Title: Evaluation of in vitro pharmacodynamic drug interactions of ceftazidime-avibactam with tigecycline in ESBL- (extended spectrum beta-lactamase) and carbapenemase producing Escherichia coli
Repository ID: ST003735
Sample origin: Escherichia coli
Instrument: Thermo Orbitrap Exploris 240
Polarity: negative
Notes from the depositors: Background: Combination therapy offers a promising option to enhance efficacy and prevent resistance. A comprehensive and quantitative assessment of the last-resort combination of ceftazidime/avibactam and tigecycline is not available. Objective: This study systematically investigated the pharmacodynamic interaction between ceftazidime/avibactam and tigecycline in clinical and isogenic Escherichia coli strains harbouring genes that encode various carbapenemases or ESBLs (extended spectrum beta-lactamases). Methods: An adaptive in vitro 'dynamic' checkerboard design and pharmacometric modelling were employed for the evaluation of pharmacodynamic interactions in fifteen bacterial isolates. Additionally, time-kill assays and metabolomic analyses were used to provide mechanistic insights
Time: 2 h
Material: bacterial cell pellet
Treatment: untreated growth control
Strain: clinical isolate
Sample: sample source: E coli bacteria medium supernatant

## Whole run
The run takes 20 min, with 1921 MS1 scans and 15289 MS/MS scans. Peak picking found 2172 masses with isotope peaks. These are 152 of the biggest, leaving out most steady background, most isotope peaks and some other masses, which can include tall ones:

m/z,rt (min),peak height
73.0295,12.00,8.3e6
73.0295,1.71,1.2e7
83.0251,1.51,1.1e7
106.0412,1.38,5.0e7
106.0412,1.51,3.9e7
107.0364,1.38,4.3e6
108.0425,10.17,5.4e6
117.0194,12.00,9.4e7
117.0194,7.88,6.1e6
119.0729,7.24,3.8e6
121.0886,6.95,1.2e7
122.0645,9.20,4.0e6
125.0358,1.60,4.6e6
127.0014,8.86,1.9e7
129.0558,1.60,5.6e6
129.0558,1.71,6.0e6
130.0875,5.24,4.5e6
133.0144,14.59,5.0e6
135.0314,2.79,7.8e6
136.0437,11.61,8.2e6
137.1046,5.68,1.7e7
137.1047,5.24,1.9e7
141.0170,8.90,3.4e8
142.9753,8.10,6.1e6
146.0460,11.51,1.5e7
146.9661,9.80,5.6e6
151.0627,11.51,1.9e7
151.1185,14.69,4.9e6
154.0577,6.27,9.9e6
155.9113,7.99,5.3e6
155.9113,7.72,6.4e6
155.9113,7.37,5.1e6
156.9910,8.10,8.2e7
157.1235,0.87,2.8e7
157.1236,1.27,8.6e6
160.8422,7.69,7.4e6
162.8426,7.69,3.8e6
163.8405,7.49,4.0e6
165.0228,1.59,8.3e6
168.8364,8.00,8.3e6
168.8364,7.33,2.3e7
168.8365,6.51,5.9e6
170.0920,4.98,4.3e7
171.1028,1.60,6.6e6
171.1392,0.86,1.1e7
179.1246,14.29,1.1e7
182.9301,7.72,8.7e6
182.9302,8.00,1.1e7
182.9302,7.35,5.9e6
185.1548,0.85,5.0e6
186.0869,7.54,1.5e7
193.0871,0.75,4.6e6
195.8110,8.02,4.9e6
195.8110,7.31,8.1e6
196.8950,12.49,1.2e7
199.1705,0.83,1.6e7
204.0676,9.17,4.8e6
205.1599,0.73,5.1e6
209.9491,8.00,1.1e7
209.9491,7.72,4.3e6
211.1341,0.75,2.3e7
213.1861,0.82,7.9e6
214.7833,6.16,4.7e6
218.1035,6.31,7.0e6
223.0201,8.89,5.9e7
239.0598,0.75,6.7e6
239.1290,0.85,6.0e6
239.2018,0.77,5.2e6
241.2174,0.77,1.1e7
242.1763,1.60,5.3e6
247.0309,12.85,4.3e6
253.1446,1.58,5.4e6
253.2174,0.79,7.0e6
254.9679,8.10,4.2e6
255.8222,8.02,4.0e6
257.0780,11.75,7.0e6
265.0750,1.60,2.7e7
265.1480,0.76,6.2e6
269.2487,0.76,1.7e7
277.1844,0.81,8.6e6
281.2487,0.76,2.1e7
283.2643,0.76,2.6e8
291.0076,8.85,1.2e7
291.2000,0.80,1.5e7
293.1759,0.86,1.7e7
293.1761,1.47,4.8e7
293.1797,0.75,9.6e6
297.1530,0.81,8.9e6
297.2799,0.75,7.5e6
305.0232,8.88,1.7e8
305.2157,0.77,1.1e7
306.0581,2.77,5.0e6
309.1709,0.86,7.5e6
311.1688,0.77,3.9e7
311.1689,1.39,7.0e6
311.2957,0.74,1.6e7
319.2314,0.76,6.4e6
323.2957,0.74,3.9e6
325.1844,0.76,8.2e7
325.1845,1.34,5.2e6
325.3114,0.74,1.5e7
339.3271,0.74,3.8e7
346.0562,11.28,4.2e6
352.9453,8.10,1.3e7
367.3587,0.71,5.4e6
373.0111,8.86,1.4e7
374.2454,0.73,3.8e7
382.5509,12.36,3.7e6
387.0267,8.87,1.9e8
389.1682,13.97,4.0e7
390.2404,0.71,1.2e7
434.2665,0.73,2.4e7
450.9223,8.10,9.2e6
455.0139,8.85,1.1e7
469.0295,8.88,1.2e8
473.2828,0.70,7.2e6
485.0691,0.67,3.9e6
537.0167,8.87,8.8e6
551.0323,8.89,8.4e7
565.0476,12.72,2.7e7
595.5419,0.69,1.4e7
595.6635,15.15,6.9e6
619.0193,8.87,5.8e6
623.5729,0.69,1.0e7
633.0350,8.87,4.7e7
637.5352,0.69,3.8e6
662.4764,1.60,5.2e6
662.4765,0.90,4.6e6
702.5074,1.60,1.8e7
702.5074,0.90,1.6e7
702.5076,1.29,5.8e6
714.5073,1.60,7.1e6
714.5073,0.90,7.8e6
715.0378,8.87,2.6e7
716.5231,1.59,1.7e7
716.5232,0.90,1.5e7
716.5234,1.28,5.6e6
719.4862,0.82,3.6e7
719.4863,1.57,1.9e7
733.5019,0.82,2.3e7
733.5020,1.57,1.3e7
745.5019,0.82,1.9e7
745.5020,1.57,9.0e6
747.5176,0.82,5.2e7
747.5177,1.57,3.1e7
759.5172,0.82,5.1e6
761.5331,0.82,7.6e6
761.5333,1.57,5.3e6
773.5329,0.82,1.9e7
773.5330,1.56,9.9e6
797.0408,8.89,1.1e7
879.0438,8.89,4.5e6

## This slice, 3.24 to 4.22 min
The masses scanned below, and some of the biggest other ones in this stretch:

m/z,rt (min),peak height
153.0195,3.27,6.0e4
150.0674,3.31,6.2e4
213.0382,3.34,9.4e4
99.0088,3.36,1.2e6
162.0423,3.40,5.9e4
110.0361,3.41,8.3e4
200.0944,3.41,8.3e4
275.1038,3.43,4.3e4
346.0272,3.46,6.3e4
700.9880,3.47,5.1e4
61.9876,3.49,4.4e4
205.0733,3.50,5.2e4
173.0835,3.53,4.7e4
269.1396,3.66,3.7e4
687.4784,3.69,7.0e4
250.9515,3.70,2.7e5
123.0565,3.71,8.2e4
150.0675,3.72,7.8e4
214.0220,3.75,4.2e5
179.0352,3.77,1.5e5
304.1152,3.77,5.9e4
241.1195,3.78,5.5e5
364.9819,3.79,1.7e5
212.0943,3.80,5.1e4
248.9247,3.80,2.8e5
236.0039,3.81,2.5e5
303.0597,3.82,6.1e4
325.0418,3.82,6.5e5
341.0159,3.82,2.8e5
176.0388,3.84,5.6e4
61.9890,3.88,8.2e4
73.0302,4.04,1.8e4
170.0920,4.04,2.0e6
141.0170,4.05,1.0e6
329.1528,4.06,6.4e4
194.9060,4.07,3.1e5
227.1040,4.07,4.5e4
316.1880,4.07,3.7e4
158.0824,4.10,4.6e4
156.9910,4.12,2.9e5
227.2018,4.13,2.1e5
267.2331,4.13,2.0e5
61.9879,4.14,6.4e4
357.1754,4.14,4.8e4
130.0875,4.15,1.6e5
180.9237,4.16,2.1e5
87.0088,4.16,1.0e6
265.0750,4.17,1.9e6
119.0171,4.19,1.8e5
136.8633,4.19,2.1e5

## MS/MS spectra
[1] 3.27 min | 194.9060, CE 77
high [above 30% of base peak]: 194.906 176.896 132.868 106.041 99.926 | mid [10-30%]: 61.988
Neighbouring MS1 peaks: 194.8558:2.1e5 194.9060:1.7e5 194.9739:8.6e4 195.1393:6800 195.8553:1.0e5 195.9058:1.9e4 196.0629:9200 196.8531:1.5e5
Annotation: Likely inorganic or metal-containing ion. The spectrum may be mixed.

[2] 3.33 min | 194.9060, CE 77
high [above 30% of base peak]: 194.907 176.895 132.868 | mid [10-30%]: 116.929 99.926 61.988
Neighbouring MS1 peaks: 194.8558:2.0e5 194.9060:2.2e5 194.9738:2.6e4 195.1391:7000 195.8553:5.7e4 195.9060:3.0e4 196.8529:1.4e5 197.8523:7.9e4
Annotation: Likely inorganic or metal-containing ion. A better scan would help confirm this. The spectrum may be mixed.

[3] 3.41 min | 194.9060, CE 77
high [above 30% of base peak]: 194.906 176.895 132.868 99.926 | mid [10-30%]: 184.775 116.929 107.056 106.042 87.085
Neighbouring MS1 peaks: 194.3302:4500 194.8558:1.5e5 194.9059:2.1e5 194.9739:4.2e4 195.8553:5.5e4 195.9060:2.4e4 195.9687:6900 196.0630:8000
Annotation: Likely inorganic or metal-containing ion.

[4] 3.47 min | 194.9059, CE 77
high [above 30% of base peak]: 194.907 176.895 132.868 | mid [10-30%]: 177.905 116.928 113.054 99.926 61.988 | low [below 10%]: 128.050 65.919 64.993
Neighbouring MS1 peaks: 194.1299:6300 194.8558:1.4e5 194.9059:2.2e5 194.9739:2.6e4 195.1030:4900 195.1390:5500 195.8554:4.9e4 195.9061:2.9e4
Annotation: Likely inorganic or metal-containing ion.

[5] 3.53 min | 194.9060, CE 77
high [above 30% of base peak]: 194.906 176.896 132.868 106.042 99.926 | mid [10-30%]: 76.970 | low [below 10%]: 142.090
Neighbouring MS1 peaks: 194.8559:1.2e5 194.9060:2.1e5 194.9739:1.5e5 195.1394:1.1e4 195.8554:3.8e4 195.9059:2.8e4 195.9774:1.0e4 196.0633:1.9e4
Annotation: Likely inorganic or metal-containing ion. The spectrum may be mixed.

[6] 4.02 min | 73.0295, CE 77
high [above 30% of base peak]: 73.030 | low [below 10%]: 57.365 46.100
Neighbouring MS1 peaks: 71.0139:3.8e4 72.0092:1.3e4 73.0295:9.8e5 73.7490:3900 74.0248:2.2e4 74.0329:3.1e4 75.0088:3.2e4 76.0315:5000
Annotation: Best ion formula, uncertain: C3H5O2-. A better scan would help confirm this.

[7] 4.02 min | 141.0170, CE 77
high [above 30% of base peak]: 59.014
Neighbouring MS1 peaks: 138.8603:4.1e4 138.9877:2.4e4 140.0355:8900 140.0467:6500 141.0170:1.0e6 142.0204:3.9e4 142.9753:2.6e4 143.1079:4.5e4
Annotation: Probably not a sample metabolite as such: salt cluster ion, C4H6O4Na-. A better scan would help confirm this.

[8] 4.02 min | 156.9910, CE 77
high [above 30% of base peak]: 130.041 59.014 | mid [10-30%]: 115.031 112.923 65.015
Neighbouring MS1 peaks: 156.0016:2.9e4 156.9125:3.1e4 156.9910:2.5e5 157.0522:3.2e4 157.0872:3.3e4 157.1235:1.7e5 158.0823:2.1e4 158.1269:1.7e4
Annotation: Precursor loses H3PO4 to 59.014. No confident formula. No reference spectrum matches. The spectrum may be mixed.

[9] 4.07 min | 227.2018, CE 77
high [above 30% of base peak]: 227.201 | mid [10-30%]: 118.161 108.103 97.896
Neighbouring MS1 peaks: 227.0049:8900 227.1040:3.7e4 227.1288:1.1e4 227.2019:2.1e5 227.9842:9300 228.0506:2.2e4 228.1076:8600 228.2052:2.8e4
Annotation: The ion is C14H27O2-.

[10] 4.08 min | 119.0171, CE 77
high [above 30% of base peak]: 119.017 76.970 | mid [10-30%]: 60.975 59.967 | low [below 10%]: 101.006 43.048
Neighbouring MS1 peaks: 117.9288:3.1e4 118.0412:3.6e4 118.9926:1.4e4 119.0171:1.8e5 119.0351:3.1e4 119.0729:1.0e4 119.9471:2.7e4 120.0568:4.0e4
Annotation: Precursor loses H2O to 101.006, C3H6 to 76.970. Best ion formula, uncertain: C4H7O2S-.

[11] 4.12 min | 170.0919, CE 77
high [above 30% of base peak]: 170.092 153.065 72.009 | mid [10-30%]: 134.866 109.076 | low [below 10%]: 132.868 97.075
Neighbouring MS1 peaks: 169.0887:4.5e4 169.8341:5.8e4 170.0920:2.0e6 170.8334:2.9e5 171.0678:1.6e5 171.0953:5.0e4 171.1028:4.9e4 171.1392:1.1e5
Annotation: Precursor loses NH3 to 153.065. No confident formula. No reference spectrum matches.

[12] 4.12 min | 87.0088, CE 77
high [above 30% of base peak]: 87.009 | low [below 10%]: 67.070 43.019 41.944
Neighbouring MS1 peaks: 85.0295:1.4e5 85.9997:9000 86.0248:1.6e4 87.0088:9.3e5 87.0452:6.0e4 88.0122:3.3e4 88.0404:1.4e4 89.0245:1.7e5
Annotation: Precursor loses CO2 to 43.019. The ion is C3H3O3-.

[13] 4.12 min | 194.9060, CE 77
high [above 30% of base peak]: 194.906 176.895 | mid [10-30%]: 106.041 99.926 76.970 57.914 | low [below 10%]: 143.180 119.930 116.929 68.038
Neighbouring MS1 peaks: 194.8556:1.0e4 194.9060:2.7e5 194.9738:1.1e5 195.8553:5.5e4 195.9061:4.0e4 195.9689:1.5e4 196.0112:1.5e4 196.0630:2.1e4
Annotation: Likely inorganic or metal-containing ion.

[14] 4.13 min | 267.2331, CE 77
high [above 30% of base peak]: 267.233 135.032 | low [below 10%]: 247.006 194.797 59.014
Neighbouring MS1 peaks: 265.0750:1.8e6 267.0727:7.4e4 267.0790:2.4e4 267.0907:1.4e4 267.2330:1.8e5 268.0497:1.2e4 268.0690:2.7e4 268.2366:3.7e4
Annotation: Best ion formula, uncertain: C17H31O2-. A better scan would help confirm this.

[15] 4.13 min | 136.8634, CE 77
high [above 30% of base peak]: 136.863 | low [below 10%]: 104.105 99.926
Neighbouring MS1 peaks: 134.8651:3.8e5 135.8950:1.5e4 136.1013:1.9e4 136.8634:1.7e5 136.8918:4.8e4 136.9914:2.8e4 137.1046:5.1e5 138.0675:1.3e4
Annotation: Likely inorganic or metal-containing ion. A better scan would help confirm this. The spectrum may be mixed.

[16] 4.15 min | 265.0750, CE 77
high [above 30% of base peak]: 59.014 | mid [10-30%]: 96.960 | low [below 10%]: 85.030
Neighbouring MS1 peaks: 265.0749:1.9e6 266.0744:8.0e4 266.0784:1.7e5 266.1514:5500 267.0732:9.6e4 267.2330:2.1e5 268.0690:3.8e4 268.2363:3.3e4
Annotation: The ion is C10H17O6S-. A better scan would help confirm this.

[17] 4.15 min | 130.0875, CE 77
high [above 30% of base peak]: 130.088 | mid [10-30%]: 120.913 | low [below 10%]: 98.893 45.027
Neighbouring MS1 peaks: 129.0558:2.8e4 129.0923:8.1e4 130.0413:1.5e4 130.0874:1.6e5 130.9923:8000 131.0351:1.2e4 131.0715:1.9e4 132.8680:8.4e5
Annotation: The ion is C6H12NO2-.

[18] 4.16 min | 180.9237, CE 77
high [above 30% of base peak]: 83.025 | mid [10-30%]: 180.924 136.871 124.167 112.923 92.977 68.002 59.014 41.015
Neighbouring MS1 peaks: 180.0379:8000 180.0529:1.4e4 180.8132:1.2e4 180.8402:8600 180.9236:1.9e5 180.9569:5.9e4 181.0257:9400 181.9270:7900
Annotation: No confident formula. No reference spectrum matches.

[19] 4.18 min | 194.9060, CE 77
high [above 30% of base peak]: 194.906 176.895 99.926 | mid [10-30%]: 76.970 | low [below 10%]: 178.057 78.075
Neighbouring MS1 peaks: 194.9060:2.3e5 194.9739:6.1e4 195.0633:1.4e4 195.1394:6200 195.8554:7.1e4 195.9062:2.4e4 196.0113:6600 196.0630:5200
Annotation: Likely inorganic or metal-containing ion.

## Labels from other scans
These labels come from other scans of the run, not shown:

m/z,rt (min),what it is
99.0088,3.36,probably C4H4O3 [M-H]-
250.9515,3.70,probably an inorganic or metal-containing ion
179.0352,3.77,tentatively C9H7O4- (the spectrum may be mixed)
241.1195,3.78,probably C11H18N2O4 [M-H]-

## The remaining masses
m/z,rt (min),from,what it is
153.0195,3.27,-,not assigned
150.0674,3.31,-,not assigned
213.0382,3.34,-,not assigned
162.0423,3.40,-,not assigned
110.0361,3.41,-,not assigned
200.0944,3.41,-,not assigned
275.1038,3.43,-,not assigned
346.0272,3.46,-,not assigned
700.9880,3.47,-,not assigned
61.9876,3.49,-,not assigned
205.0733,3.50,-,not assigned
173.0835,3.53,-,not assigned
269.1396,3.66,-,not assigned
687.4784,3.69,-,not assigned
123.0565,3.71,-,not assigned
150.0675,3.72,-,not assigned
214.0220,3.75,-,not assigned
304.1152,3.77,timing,probably [M+NO3]- of the molecule that gives 241.1195 (C11H18N2O4)
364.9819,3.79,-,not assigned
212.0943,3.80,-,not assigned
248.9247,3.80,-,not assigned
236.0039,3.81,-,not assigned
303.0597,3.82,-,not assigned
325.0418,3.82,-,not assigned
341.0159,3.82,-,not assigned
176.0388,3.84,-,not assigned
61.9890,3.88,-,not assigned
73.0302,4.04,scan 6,tentatively C3H5O2-
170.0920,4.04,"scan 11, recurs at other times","not assigned (perhaps background, or a peak's tail)"
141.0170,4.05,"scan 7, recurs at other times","probably a salt cluster ion (perhaps background, or a peak's tail)"
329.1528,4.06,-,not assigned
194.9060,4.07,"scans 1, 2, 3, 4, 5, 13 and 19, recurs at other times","probably an inorganic or metal-containing ion (perhaps background, or a peak's tail)"
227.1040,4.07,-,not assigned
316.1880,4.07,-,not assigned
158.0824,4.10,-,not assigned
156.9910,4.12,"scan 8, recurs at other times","not assigned (perhaps background, or a peak's tail)"
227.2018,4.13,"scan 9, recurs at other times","probably C14H27O2- (perhaps background, or a peak's tail)"
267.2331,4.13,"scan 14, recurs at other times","tentatively C17H31O2- (perhaps background, or a peak's tail)"
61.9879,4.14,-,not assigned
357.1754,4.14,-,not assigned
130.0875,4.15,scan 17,probably C6H12NO2-
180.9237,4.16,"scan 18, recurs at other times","not assigned (perhaps background, or a peak's tail)"
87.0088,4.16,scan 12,probably C3H3O3-
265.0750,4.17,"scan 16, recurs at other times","probably C10H17O6S- (perhaps background, or a peak's tail)"
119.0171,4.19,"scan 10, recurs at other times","tentatively C4H7O2S- (perhaps background, or a peak's tail)"
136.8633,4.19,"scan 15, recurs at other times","probably an inorganic or metal-containing ion (perhaps background, or a peak's tail)"

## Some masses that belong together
- At 3.78 min, 2 masses probably come from one molecule, C11H18N2O4: 241.1195 [M-H]- and 304.1152 [M+NO3]-.